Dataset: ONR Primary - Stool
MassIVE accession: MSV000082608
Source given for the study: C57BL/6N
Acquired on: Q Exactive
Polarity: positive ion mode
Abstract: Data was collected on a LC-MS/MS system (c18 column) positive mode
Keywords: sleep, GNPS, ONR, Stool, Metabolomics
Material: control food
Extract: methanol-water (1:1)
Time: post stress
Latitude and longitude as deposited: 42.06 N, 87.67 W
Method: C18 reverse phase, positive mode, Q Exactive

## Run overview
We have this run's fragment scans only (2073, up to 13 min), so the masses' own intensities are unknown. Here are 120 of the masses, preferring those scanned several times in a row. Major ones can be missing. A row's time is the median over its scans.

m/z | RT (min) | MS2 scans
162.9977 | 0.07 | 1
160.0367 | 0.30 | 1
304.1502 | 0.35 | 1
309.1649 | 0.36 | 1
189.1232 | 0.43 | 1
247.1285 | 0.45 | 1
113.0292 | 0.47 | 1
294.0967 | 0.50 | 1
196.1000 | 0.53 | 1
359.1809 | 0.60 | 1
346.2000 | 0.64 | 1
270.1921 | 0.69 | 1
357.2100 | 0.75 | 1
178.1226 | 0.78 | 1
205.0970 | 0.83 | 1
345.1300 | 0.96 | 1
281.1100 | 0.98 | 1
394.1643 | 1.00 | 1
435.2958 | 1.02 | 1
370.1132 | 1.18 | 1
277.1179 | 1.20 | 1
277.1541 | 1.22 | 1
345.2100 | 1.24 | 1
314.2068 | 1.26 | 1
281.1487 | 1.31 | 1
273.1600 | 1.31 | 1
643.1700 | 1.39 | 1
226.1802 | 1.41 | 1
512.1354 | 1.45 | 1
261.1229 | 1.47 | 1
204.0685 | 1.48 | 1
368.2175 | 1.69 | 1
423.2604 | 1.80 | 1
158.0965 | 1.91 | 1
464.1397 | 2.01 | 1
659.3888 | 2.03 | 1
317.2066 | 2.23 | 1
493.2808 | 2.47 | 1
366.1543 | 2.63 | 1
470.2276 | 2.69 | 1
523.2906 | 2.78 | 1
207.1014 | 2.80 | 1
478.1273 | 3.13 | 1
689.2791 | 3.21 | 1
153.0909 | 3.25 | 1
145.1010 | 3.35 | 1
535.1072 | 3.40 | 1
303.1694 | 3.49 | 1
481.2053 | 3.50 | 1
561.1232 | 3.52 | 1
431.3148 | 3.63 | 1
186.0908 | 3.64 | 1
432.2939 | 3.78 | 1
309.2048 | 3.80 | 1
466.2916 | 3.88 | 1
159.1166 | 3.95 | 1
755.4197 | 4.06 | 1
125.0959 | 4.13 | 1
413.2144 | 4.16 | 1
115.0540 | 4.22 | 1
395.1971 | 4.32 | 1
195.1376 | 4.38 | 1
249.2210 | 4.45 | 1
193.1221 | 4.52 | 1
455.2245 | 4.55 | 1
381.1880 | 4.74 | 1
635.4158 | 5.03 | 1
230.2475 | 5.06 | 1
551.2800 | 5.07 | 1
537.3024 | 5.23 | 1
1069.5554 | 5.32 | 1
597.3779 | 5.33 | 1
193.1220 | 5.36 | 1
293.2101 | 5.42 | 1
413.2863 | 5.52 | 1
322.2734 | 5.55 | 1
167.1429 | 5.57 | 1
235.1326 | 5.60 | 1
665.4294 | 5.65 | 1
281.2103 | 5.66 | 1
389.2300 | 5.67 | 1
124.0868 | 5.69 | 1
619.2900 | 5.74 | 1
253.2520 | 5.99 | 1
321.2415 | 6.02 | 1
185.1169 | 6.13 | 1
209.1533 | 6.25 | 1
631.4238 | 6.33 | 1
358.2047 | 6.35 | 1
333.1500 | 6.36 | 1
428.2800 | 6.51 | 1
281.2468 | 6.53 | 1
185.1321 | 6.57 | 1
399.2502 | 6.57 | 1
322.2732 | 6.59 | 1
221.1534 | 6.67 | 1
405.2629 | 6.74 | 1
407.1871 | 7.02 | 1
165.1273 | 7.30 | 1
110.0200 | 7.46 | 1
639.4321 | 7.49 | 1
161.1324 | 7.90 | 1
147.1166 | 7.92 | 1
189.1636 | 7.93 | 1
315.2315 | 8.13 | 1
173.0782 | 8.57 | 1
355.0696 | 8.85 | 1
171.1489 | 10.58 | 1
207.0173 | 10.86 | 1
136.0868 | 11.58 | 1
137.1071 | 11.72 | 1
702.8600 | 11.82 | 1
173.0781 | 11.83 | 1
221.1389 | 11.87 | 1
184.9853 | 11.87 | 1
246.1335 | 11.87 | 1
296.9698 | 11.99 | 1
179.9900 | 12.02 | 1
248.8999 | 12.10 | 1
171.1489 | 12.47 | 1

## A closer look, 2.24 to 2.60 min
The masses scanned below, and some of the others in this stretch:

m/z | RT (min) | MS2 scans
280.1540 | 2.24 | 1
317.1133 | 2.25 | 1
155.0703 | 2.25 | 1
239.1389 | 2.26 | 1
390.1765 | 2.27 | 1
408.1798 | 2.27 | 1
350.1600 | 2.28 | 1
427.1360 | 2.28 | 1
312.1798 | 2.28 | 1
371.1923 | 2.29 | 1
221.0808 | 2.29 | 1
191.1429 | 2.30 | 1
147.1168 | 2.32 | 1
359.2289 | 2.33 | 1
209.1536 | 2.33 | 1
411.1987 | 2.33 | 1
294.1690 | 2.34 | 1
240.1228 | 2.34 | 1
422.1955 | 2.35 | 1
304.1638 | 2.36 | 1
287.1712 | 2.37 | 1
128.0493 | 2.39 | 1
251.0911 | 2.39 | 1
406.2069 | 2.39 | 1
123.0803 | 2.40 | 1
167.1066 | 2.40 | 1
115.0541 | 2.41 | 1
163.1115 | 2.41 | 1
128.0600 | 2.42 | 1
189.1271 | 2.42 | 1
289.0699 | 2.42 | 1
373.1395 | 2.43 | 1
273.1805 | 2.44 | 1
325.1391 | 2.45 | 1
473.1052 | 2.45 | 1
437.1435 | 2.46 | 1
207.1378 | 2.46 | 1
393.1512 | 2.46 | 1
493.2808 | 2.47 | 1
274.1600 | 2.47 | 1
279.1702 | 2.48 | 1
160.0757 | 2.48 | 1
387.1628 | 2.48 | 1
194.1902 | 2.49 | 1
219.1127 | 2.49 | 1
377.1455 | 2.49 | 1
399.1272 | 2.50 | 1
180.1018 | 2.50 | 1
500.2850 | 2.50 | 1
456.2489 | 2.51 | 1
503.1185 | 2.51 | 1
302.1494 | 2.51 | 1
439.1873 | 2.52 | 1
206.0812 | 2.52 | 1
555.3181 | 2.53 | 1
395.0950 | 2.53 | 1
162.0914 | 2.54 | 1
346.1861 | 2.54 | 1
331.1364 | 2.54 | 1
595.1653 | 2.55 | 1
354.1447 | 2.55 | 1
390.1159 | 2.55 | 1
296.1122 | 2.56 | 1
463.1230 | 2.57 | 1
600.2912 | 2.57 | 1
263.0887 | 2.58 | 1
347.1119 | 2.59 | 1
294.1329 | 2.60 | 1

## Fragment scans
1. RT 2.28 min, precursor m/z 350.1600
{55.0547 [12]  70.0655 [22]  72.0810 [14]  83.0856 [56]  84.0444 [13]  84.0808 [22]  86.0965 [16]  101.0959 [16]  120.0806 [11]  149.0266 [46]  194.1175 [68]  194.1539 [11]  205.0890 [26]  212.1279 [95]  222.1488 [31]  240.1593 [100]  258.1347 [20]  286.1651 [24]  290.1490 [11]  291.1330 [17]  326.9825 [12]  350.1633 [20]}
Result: Fragments with one fitting formula: 120.0806 C8H10N+, 101.0959 C6H13O+, 86.0965 C5H12N+, 84.0808 C5H10N+, 84.0444 C4H6NO+, 83.0856 C6H11+, 72.0810 C4H10N+, 70.0655 C4H8N+, 55.0547 C4H7+. Possible markers: 86.0965 (leucine or isoleucine immonium), 84.0808 (lysine or pipecolate immonium), 70.0655 (proline immonium). Ranked ion formulas (unconfirmed): C18H24NO6+, score 0.30. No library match.

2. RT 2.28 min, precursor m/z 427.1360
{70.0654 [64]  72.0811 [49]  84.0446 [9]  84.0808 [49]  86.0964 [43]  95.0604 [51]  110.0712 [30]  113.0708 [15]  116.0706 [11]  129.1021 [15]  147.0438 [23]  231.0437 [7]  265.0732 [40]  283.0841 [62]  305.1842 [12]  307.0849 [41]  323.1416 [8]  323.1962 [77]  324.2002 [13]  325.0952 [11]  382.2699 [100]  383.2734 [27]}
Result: Fragments with one fitting formula: 129.1021 C6H13N2O+, 116.0706 C5H10NO2+, 113.0708 C5H9N2O+, 110.0712 C5H8N3+, 95.0604 C5H7N2+, 86.0964 C5H12N+, 84.0808 C5H10N+, 84.0446 C4H6NO+, 72.0811 C4H10N+, 70.0654 C4H8N+. Possible markers: 110.0712 (histidine immonium), 86.0964 (leucine or isoleucine immonium), 84.0808 (lysine or pipecolate immonium). No formula scored well. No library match.

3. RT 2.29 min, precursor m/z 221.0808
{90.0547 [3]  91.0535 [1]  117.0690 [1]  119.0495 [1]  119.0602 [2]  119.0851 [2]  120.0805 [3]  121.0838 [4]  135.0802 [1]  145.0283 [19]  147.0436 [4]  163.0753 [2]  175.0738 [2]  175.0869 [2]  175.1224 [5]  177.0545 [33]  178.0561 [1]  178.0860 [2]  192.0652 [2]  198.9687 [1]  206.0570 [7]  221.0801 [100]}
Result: Fragments with one fitting formula: 119.0602 C7H7N2+, 90.0547 C3H8NO2+. No formula scored well. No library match.

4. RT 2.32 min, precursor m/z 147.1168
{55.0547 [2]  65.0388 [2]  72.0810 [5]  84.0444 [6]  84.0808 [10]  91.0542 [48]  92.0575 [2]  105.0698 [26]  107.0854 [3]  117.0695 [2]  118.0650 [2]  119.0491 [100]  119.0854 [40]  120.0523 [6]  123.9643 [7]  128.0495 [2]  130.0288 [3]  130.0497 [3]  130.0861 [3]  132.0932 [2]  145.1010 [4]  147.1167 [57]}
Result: The ion is C11H15+. A better scan would help confirm this.
Annotated peaks:
147.1167 C11H15+ (precursor)
119.0854 C9H11+ loss of C2H4
105.0698 C8H9+ loss of C3H6
91.0542 C7H7+ loss of C4H8

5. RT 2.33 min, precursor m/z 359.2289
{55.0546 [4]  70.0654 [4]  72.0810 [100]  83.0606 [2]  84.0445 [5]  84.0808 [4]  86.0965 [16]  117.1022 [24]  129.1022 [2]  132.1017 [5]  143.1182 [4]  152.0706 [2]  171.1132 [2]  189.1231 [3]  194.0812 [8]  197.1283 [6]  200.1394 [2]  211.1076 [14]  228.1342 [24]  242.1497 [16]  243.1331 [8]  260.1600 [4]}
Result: Tentatively Val-Gln-Ile, CCC(C)C(NC(=O)C(CCC(N)=O)NC(=O)C(N)C(C)C)C(=O)O or a related isomer (C16H30N4O5, [M+H]+). Class: Carboxylic acids and derivatives.
Possible structures for C16H30N4O5 [M+H]+ (probability):
Val-Gln-Ile, CCC(C)C(NC(=O)C(CCC(N)=O)NC(=O)C(N)C(C)C)C(=O)O 0.16
Val-Gln-Leu, CC(C)CC(NC(=O)C(CCC(N)=O)NC(=O)C(N)C(C)C)C(=O)O 0.13
not listed 0.71
Annotated peaks:
260.1600 C11H22N3O4+ loss of C5H9NO
243.1331 C11H19N2O4+ loss of C5H12N2O
242.1497 C11H20N3O3+ loss of C5H11NO2
228.1342 C10H18N3O3+ loss of C6H13NO2
211.1076 C10H15N2O3+ loss of C6H16N2O2
197.1283 C10H17N2O2+ loss of C6H14N2O3
194.0812 C10H12NO3+
132.1017 C6H14NO2+
117.1022 C5H13N2O+
86.0965 C5H12N+
84.0808 C5H10N+
84.0445 C4H6NO+
72.0810 C4H10N+

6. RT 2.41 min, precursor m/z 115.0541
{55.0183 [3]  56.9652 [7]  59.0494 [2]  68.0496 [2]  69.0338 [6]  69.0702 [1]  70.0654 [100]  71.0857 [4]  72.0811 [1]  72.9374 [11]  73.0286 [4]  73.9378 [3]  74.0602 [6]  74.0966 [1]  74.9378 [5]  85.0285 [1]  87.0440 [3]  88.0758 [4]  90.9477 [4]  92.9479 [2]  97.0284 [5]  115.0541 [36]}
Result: No formula scored well. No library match.

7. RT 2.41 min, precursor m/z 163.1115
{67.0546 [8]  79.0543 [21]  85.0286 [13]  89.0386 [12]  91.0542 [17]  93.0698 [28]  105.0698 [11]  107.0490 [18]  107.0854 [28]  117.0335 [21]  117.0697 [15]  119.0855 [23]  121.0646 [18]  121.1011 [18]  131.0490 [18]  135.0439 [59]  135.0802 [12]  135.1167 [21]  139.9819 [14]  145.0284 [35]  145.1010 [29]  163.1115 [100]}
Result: The ion is C11H15O+.
Annotated peaks:
163.1115 C11H15O+ (precursor)
145.1010 C11H13+ loss of H2O
135.1167 C10H15+ loss of CO
135.0802 C9H11O+ loss of C2H4
121.1011 C9H13+ loss of C2H2O
121.0646 C8H9O+ loss of C3H6
119.0855 C9H11+ loss of C2H4O
117.0697 C9H9+ loss of C2H6O
107.0854 C8H11+ loss of C3H4O
107.0490 C7H7O+ loss of C4H8
105.0698 C8H9+ loss of C3H6O
93.0698 C7H9+ loss of C4H6O
91.0542 C7H7+ loss of C4H8O
89.0386 C7H5+ loss of C4H10O
79.0543 C6H7+ loss of C5H8O
67.0546 C5H7+ loss of C6H8O

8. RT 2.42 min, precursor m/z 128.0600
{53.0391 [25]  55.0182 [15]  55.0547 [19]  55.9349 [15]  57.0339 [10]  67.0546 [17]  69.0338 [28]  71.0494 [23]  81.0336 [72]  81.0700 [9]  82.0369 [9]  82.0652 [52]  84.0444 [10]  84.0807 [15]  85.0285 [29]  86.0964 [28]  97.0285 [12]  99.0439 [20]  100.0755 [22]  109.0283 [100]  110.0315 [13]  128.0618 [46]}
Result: Fragments with one fitting formula: 97.0285 C5H5O2+, 85.0285 C4H5O2+, 84.0444 C4H6NO+, 82.0652 C5H8N+, 81.0336 C5H5O+, 71.0494 C4H7O+, 69.0338 C4H5O+, 67.0546 C5H7+, 57.0339 C3H5O+, 55.0547 C4H7+, 55.0182 C3H3O+, 53.0391 C4H5+. No formula scored well. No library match.

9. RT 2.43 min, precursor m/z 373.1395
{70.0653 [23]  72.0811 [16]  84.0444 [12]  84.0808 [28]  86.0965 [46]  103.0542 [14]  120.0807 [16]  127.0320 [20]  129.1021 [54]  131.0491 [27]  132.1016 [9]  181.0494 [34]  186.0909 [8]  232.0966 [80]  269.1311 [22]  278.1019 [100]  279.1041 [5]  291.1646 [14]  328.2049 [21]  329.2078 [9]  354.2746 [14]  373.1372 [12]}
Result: Fragments with one fitting formula: 132.1016 C6H14NO2+, 129.1021 C6H13N2O+, 120.0807 C8H10N+, 103.0542 C8H7+, 86.0965 C5H12N+, 84.0808 C5H10N+, 84.0444 C4H6NO+, 72.0811 C4H10N+, 70.0653 C4H8N+. Possible markers: 120.0807 (phenylalanine immonium), 86.0965 (leucine or isoleucine immonium), 84.0808 (lysine or pipecolate immonium). Ranked ion formulas (unconfirmed): C19H21N2O6+, score 0.11. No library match.

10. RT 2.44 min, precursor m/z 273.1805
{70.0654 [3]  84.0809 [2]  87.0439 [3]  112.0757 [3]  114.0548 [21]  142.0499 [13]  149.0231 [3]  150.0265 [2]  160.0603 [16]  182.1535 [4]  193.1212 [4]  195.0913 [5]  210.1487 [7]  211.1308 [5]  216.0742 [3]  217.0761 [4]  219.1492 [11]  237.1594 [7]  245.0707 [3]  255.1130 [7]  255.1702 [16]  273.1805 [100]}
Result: Tentative composition C13H25N2O4+.
Annotated peaks:
273.1805 C13H25N2O4+ (precursor)
255.1702 C13H23N2O3+ loss of H2O
237.1594 C13H21N2O2+ loss of 2 H2O
219.1492 C13H19N2O+ loss of 3 H2O
210.1487 C12H20NO2+ loss of CH5NO2
193.1212 C12H17O2+
182.1535 C11H20NO+ loss of C2H5NO3
160.0603 C6H10NO4+ loss of C7H15N
149.0231 C8H5O3+
142.0499 C6H8NO3+ loss of C7H17NO
114.0548 C5H8NO2+ loss of C8H17NO2
112.0757 C6H10NO+ loss of C7H15NO3
87.0439 C4H7O2+ loss of C9H18N2O2
84.0809 C5H10N+ loss of C8H15NO4
70.0654 C4H8N+

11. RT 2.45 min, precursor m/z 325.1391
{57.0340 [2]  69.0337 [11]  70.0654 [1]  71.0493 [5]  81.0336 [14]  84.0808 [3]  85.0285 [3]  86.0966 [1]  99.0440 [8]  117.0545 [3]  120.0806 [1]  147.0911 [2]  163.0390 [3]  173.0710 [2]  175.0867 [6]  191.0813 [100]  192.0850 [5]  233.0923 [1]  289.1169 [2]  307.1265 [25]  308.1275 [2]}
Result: Likely Quinoxalinedione + 2Methyl +, Cc1cc2[nH]c(=O)c(=O)n(CC(O)C(O)C(O)CO)c2cc1C (C15H20N2O6, [M+H]+). Class: Diazanaphthalenes.
Possible structures for C15H20N2O6 [M+H]+ (probability):
Quinoxalinedione + 2Methyl +, Cc1cc2[nH]c(=O)c(=O)n(CC(O)C(O)C(O)CO)c2cc1C 0.84
not listed 0.16
Annotated peaks:
191.0813 C10H11N2O2+ loss of C5H10O4
175.0867 C10H11N2O+ loss of C5H10O5
99.0440 C5H7O2+
81.0336 C5H5O+
71.0493 C4H7O+
69.0337 C4H5O+

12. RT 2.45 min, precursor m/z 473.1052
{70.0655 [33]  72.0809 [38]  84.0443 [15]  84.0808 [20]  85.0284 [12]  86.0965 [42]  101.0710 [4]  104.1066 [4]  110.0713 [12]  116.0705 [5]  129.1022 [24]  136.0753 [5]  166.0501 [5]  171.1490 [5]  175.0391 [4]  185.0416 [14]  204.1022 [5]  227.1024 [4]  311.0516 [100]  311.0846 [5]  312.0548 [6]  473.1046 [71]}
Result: Mass differences fit C6H10O5 to 311.0516. Fragments with one fitting formula: 171.1490 C9H19N2O+, 129.1022 C6H13N2O+, 110.0713 C5H8N3+, 86.0965 C5H12N+, 85.0284 C4H5O2+, 84.0808 C5H10N+, 84.0443 C4H6NO+, 72.0809 C4H10N+, 70.0655 C4H8N+. Possible markers: 86.0965 (leucine or isoleucine immonium), 84.0808 (lysine or pipecolate immonium), 70.0655 (proline immonium). Ranked ion formulas (unconfirmed): C20H21N6O4S2+, score 0.11. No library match.

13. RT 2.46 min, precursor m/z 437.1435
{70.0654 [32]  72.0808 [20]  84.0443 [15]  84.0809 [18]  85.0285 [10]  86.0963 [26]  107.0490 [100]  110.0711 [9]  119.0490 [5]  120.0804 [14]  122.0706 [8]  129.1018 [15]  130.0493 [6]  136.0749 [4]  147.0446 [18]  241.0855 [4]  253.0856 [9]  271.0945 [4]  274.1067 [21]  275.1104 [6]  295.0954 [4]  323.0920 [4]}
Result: Fragments with one fitting formula: 130.0493 C5H8NO3+, 129.1018 C6H13N2O+, 122.0706 C6H8N3+, 120.0804 C8H10N+, 110.0711 C5H8N3+, 107.0490 C7H7O+, 86.0963 C5H12N+, 85.0285 C4H5O2+, 84.0809 C5H10N+, 84.0443 C4H6NO+, 72.0808 C4H10N+, 70.0654 C4H8N+. Possible markers: 86.0963 (leucine or isoleucine immonium), 84.0809 (lysine or pipecolate immonium), 84.0443 (glutamate or glutamine fragment). No formula scored well. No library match.

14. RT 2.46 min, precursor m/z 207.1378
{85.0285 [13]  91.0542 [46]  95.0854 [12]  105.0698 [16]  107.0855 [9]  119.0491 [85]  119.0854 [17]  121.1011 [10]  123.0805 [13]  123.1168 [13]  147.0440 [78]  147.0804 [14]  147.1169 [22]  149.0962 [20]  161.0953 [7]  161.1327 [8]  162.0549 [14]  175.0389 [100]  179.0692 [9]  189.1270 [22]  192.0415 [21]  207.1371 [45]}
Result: The ion is C13H19O2+.
Possible structures for C13H18O2 [M+H]+ (probability):
3,5,5-trimethyl-4-[(E)-3-oxobut-1-enyl]cyclohex-2-en-1-one, CC(=O)C=CC1C(C)=CC(=O)CC1(C)C 0.08
4-Oxo-b-ionone, CC(=O)C=CC1=C(C)C(=O)CCC1(C)C 0.03
not listed 0.89
Annotated peaks:
207.1371 C13H19O2+ (precursor)
189.1270 C13H17O+ loss of H2O
161.1327 C12H17+ loss of CH2O2
161.0953 C11H13O+ loss of C2H6O
149.0962 C10H13O+ loss of C3H6O
147.1169 C11H15+ loss of C2H4O2
147.0804 C10H11O+ loss of C3H8O
123.1168 C9H15+ loss of C4H4O2
123.0805 C8H11O+ loss of C5H8O
121.1011 C9H13+ loss of C4H6O2
119.0854 C9H11+ loss of C4H8O2
119.0491 C8H7O+ loss of C5H12O
107.0855 C8H11+ loss of C5H8O2
105.0698 C8H9+ loss of C5H10O2
95.0854 C7H11+ loss of C6H8O2
91.0542 C7H7+ loss of C6H12O2
85.0285 C4H5O2+ loss of C9H14

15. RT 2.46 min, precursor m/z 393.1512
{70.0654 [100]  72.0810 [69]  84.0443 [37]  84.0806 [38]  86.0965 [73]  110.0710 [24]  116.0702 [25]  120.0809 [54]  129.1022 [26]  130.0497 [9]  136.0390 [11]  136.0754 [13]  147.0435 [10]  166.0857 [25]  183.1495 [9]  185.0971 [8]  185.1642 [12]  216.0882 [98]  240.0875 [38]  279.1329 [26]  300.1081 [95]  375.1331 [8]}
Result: Tentatively COC(=O)NC(C(=O)OC)C(O)Cc1c(C)nc2n(C)c3nc[nH]c3c(=O)n12 (C16H20N6O6, [M+H]+).
Possible structures for C16H20N6O6 [M+H]+ (probability):
COC(=O)NC(C(=O)OC)C(O)Cc1c(C)nc2n(C)c3nc[nH]c3c(=O)n12 0.51
not listed 0.49
Annotated peaks:
300.1081 C14H14N5O3+ loss of C2H7NO3
279.1329 C14H19N2O4+ loss of C2H2N4O2
240.0875 C12H10N5O+ loss of C4H11NO5
216.0882 C10H10N5O+ loss of C6H11NO5
166.0857 C9H12NO2+
147.0435 C9H7O2+
136.0754 C8H10NO+
136.0390 C7H6NO2+
130.0497 C5H8NO3+
129.1022 C6H13N2O+
120.0809 C8H10N+
116.0702 C5H10NO2+
110.0710 C5H8N3+
86.0965 C5H12N+
84.0806 C5H10N+
84.0443 C4H6NO+
72.0810 C4H10N+
70.0654 C4H8N+

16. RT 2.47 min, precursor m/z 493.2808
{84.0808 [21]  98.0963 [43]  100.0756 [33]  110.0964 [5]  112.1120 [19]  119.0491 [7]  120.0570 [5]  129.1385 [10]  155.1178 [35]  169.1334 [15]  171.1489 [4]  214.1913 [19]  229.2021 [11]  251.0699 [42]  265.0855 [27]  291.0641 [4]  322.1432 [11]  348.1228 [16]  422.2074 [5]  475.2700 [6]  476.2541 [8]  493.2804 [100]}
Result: Tentatively O=C1C2c3cc(ccc3OC2c2ccc(O)cc2)C2CC(O)=NCCCN1CCCCNCCCN2 or a related isomer (C28H36N4O4, [M+H]+).
Possible structures for C28H36N4O4 [M+H]+ (probability):
O=C1C2c3cc(ccc3OC2c2ccc(O)cc2)C2CC(O)=NCCCN1CCCCNCCCN2 0.28
O=C1CC2NCCCNCCCCN(CCCN1)C(=O)C=Cc1ccc(O)c(c1)Oc1ccc2cc1 0.17
O=C1CC2NCCCCNCCCN(CCCN1)C(=O)C1c3cc2ccc3OC1c1ccc(O)cc1 0.05
O=C1CC2NCCCNCCCCN(CCCN1)C(=O)C1c3c(cccc32)OC1c1ccc(O)cc1 0.04
not listed 0.46
Annotated peaks:
493.2804 C28H37N4O4+ (precursor)
476.2541 C28H34N3O4+ loss of NH3
475.2700 C28H35N4O3+ loss of H2O
422.2074 C24H28N3O4+ loss of C4H9N
348.1228 C21H18NO4+ loss of C7H19N3
322.1432 C20H20NO3+ loss of C8H17N3O
291.0641 C18H11O4+
265.0855 C17H13O3+
251.0699 C16H11O3+
229.2021 C11H25N4O+
214.1913 C11H24N3O+
171.1489 C9H19N2O+
169.1334 C9H17N2O+
155.1178 C8H15N2O+
129.1385 C7H17N2+
120.0570 C8H8O+•
119.0491 C8H7O+
112.1120 C7H14N+
110.0964 C7H12N+
100.0756 C5H10NO+
98.0963 C6H12N+
84.0808 C5H10N+

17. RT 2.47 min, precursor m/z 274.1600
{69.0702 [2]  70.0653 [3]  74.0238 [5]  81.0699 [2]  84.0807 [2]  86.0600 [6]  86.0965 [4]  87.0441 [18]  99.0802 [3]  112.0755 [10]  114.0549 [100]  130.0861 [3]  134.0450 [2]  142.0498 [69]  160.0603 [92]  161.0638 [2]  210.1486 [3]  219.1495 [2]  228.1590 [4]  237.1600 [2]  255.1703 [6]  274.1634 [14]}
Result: Fragments with one fitting formula: 114.0549 C5H8NO2+, 112.0755 C6H10NO+, 87.0441 C4H7O2+, 86.0600 C4H8NO+. No formula scored well. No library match.

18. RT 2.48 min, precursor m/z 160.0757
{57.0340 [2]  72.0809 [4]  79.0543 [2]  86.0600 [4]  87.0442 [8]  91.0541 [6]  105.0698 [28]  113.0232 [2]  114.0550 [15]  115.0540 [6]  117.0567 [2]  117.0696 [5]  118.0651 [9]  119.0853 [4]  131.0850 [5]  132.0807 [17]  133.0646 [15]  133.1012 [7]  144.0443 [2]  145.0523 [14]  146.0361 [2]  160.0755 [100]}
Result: The ion is C10H10NO+. May be an in-source fragment.
Annotated peaks:
160.0755 C10H10NO+ (precursor)
145.0523 C9H7NO+•
144.0443 C9H6NO+ loss of CH4
133.0646 C9H9O+ loss of HCN
132.0807 C9H10N+ loss of CO
118.0651 C8H8N+ loss of C2H2O
117.0696 C9H9+ loss of HNCO
115.0540 C9H7+ loss of CH3NO
105.0698 C8H9+ loss of C2HNO
91.0541 C7H7+ loss of C3H3NO
79.0543 C6H7+ loss of C4H3NO
57.0340 C3H5O+ loss of C7H5N

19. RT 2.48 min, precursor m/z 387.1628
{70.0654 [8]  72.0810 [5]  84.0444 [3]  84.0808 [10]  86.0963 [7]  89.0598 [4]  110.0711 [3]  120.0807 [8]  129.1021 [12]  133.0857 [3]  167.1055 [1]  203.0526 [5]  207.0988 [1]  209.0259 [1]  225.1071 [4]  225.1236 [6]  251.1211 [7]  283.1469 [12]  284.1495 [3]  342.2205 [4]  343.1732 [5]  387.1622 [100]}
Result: Mass differences fit CO2 to 343.1732, C6H12O6 to 207.0988. Fragments with one fitting formula: 133.0857 C6H13O3+, 129.1021 C6H13N2O+, 120.0807 C8H10N+, 110.0711 C5H8N3+, 89.0598 C4H9O2+, 86.0963 C5H12N+, 84.0808 C5H10N+, 84.0444 C4H6NO+, 72.0810 C4H10N+, 70.0654 C4H8N+. Possible markers: 133.0857 (polyethylene glycol unit), 120.0807 (phenylalanine immonium), 110.0711 (histidine immonium). No formula scored well. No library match.

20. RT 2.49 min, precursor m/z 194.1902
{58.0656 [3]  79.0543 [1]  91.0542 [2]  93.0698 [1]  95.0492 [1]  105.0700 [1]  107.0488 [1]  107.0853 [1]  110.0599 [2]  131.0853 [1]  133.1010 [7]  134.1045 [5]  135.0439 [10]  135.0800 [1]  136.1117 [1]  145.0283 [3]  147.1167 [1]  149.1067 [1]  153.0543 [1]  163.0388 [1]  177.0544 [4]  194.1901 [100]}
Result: Fragments with one fitting formula: 136.1117 C9H14N+, 107.0853 C8H11+, 93.0698 C7H9+, 79.0543 C6H7+, 58.0656 C3H8N+. No formula scored well. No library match.

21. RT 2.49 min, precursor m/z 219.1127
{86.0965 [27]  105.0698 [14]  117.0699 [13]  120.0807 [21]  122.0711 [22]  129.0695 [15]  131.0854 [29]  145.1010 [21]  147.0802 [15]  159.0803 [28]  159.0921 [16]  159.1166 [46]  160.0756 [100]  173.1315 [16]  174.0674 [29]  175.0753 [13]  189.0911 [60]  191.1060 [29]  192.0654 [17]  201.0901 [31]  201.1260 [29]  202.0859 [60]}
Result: C12H15N2O2+; most likely C12H14N2O2 as [M+H]+. No structure assigned.
Annotated peaks:
202.0859 C12H12NO2+ loss of NH3
175.0753 C11H11O2+ loss of CH4N2
174.0674 C11H10O2+•
160.0756 C10H10NO+ loss of C2H5NO
159.0921 C10H11N2+ loss of C2H4O2
159.0803 C11H11O+ loss of CH4N2O
147.0802 C10H11O+ loss of C2H4N2O
145.1010 C11H13+ loss of CH2N2O2
131.0854 C10H11+ loss of C2H4N2O2
129.0695 C10H9+ loss of C2H6N2O2
120.0807 C8H10N+ loss of C4H5NO2
117.0699 C9H9+ loss of C3H6N2O2
105.0698 C8H9+ loss of C4H6N2O2

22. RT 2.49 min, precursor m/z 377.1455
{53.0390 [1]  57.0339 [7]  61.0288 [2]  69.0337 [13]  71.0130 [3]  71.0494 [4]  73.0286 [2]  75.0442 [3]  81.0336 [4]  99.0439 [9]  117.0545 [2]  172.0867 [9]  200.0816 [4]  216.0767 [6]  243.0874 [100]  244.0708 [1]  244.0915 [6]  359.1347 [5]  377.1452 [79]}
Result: Neutral formula C17H20N4O6 ([M+H]+); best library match Riboflavin, SMILES c1(C)cc2c(cc1C)nc1c(=O)[nH]c(=O)nc-1n2CC(O)C(O)C(O)CO. No standard was run, so an isomer is possible. Class: Organoheterocyclic compounds / Pteridines and derivatives.
Annotated peaks:
377.1452 C17H21N4O6+ (precursor)
359.1347 C17H19N4O5+ loss of H2O
243.0874 C12H11N4O2+ loss of C5H10O4
216.0767 C11H10N3O2+ loss of C6H11NO4
200.0816 C11H10N3O+ loss of C6H11NO5
172.0867 C10H10N3+
117.0545 C5H9O3+
99.0439 C5H7O2+
81.0336 C5H5O+
75.0442 C3H7O2+
73.0286 C3H5O2+
71.0494 C4H7O+
71.0130 C3H3O2+
69.0337 C4H5O+
61.0288 C2H5O2+
57.0339 C3H5O+
53.0390 C4H5+

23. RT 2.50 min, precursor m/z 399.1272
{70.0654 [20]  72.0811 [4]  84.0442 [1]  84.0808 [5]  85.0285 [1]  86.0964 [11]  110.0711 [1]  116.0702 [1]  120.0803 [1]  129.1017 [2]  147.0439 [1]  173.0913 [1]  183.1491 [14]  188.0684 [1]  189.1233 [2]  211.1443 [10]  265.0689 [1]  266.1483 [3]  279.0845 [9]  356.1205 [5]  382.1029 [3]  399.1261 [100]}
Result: Comes out with scan 22, and the two masses fit one molecule, C17H20N4O6, as [M+H]+ there and [M+Na]+ here. Likely Riboflavin, Cc1cc2nc3c(=O)[nH]c(=O)nc-3n(CC(O)C(O)C(O)CO)c2cc1C (C17H20N4O6, [M+Na]+).
Possible structures for C17H20N4O6 [M+Na]+ (probability):
Riboflavin, Cc1cc2nc3c(=O)[nH]c(=O)nc-3n(CC(O)C(O)C(O)CO)c2cc1C 0.74
not listed 0.26
Annotated peaks:
399.1261 C17H20N4NaO6+ (precursor)
356.1205 C16H19N3NaO5+ loss of HNCO
188.0684 C9H11NNaO2+
147.0439 C9H7O2+
129.1017 C6H13N2O+
120.0803 C8H10N+
116.0702 C5H10NO2+
110.0711 C5H8N3+
86.0964 C5H12N+
85.0285 C4H5O2+
84.0808 C5H10N+
84.0442 C4H6NO+
72.0811 C4H10N+
70.0654 C4H8N+

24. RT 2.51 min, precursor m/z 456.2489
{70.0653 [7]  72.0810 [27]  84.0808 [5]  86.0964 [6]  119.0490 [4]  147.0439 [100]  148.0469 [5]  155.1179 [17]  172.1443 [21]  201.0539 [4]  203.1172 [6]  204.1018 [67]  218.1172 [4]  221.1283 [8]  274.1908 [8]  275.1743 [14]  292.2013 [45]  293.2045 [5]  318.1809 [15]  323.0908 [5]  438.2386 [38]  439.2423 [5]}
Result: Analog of Dicoumaroyl Spermidine (O=C(C=Cc1ccc(O)cc1)NCCCCNCCCNC(=O)C=Cc1ccc(O)cc1); mass difference +18.0106, +H2O. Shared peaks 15, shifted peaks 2. Ion formula C25H34N3O5+. Treat the relationship as a lead only.
Annotated peaks:
438.2386 C25H32N3O4+ loss of H2O
292.2013 C16H26N3O2+ loss of C9H8O3
275.1743 C16H23N2O2+ loss of C9H11NO3
274.1908 C16H24N3O+ loss of C9H10O4
221.1283 C12H17N2O2+
204.1018 C12H14NO2+
203.1172 C12H15N2O+
172.1443 C8H18N3O+
147.0439 C9H7O2+
119.0490 C8H7O+
72.0810 C4H10N+

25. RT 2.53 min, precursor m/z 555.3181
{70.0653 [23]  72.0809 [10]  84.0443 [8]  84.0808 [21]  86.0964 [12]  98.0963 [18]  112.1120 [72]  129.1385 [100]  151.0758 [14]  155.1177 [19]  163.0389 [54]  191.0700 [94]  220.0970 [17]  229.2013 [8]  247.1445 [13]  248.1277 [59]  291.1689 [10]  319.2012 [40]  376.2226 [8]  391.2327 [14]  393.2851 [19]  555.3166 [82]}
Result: C30H43N4O6+; most likely C30H42N4O6 as [M+H]+. No structure assigned.
Annotated peaks:
555.3166 C30H43N4O6+ (precursor)
393.2851 C21H37N4O3+ loss of C9H6O3
391.2327 C20H31N4O4+ loss of C10H12O2
376.2226 C20H30N3O4+ loss of C10H13NO2
319.2012 C18H27N2O3+
291.1689 C16H23N2O3+
248.1277 C14H18NO3+
247.1445 C14H19N2O2+
229.2013 C11H25N4O+
220.0970 C12H14NO3+
191.0700 C11H11O3+
163.0389 C9H7O3+
155.1177 C8H15N2O+
151.0758 C9H11O2+
129.1385 C7H17N2+
112.1120 C7H14N+
98.0963 C6H12N+
86.0964 C5H12N+
84.0808 C5H10N+
84.0443 C4H6NO+
72.0809 C4H10N+
70.0653 C4H8N+

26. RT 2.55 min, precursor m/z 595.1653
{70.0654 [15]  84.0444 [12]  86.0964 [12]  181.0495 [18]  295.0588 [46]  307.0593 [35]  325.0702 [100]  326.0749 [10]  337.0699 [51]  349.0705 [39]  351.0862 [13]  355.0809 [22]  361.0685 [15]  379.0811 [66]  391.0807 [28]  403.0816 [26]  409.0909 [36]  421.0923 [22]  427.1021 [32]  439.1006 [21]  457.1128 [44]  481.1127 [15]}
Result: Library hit: Vicenin 2; C27H30O15; [M+H]+; O=c1cc(-c2ccc(O)cc2)oc2c(C3OC(CO)C(O)C(O)C3O)c(O)c(C3OC(CO)C(O)C(O)C3O)c(O)c12. Ambiguous: 5,7-dihydroxy-3-(4-hydroxyphenyl)-6,8-bis[3,4,5-trihydroxy-6-(hydroxymethyl)oxan-2-yl]chromen-4-one (O=c1c(-c2ccc(O)cc2)coc2c(C3OC(CO)C(O)C(O)C3O)c(O)c(C3OC(CO)C(O)C(O)C3O)c(O)c12) fits too. Compound class: Flavonoids.
Annotated peaks:
481.1127 C25H21O10+
457.1128 C23H21O10+ loss of C4H10O5
427.1021 C22H19O9+ loss of C5H12O6
355.0809 C19H15O7+
337.0699 C19H13O6+
325.0702 C18H13O6+
307.0593 C18H11O5+
295.0588 C17H11O5+

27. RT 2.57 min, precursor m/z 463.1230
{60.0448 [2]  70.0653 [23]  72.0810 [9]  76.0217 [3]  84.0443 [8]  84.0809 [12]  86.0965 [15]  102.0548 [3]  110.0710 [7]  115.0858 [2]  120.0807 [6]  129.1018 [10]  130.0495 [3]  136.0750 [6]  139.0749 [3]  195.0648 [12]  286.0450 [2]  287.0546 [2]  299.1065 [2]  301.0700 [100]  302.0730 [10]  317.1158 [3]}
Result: Mass differences fit C6H10O5 to 301.0700. Fragments with one fitting formula: 129.1018 C6H13N2O+, 120.0807 C8H10N+, 110.0710 C5H8N3+, 86.0965 C5H12N+, 84.0809 C5H10N+, 84.0443 C4H6NO+, 72.0810 C4H10N+, 70.0653 C4H8N+. Possible markers: 70.0653 (proline immonium). No formula scored well. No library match.

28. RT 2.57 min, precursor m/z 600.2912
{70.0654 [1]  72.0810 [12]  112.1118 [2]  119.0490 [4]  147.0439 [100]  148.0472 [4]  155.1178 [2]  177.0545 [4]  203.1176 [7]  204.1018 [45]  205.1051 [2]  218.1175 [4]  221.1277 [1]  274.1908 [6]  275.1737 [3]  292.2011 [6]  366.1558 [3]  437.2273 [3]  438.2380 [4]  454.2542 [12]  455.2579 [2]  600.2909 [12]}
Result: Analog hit: Dicoumaroyl Spermidine | O=C(C=Cc1ccc(O)cc1)NCCCCNCCCNC(=O)C=Cc1ccc(O)cc1 | [M+H]+ | delta +162.0528 | +C6H10O5. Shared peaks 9, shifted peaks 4. Likely C31H41N3O9, observed as [M+H]+. The scaffold is a hypothesis.
Annotated peaks:
600.2909 C31H42N3O9+ (precursor)
454.2542 C22H36N3O7+ loss of C9H6O2
438.2380 C25H32N3O4+ loss of C6H10O5
437.2273 C22H33N2O7+ loss of C9H9NO2
366.1558 C18H24NO7+
292.2011 C16H26N3O2+
274.1908 C16H24N3O+
221.1277 C12H17N2O2+
204.1018 C12H14NO2+
203.1176 C12H15N2O+
147.0439 C9H7O2+
119.0490 C8H7O+
72.0810 C4H10N+

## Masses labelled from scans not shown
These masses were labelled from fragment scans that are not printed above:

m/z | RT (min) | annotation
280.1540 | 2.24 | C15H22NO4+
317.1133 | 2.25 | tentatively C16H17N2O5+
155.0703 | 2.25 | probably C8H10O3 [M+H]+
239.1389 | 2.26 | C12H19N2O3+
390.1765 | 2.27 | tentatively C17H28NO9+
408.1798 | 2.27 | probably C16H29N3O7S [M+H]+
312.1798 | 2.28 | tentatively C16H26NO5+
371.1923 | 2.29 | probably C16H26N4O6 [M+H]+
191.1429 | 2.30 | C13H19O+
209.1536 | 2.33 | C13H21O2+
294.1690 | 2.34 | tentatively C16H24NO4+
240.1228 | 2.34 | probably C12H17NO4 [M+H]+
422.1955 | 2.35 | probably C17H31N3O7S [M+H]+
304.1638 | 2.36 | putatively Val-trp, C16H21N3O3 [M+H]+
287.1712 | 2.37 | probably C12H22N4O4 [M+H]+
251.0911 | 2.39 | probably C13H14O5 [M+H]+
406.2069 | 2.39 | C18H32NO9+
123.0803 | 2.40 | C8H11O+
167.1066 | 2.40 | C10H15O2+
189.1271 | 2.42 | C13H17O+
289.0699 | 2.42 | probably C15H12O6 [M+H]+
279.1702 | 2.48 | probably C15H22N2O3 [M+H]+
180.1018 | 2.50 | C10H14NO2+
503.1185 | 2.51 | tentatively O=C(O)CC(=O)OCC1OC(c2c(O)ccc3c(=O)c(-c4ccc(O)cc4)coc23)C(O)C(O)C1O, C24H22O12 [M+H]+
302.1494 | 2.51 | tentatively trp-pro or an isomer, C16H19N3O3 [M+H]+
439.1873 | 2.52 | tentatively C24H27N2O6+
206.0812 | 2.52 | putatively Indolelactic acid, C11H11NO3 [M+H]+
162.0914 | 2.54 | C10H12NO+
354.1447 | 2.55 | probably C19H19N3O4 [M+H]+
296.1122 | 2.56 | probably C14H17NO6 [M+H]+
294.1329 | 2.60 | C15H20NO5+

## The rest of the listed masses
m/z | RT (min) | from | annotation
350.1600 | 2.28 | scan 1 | unassigned
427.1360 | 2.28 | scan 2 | unassigned
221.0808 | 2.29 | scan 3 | unassigned
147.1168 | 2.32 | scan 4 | probably C11H15+
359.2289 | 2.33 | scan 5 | tentatively Val-Gln-Ile or an isomer, C16H30N4O5 [M+H]+
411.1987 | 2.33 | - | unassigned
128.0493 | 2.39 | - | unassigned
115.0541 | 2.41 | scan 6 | unassigned
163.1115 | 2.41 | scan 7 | C11H15O+
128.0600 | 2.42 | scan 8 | unassigned
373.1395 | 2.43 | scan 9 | unassigned
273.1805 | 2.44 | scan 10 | tentatively C13H25N2O4+
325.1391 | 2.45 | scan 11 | likely Quinoxalinedione + 2Methyl +, C15H20N2O6 [M+H]+
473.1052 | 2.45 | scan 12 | unassigned
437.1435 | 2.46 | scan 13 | unassigned
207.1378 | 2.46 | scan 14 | C13H19O2+
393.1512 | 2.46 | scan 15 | tentatively COC(=O)NC(C(=O)OC)C(O)Cc1c(C)nc2n(C)c3nc[nH]c3c(=O)n12, C16H20N6O6 [M+H]+
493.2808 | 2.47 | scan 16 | tentatively O=C1C2c3cc(ccc3OC2c2ccc(O)cc2)C2CC(O)=NCCCN1CCCCNCCCN2 or an isomer, C28H36N4O4 [M+H]+
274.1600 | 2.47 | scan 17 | unassigned
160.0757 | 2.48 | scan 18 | C10H10NO+
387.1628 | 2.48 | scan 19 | unassigned
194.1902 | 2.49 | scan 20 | unassigned
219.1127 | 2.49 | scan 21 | probably C12H14N2O2 [M+H]+
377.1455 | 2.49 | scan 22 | putatively Riboflavin, C17H20N4O6 [M+H]+
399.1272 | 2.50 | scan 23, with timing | probably [M+Na]+ of the molecule that gives 377.1455 (putatively Riboflavin)
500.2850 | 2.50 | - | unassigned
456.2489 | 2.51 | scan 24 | C25H34N3O5+
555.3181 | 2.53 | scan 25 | probably C30H42N4O6 [M+H]+
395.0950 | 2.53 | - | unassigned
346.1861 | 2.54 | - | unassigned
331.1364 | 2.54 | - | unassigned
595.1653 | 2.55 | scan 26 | putatively Vicenin 2 or an isomer, C27H30O15 [M+H]+
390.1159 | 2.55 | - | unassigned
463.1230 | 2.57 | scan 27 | unassigned
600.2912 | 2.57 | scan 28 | probably C31H41N3O9 [M+H]+
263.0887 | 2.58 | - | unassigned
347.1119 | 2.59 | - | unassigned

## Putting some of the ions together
- At 2.49 min, 2 masses probably come from one molecule, putatively Riboflavin (C17H20N4O6): 377.1455 [M+H]+ and 399.1272 [M+Na]+.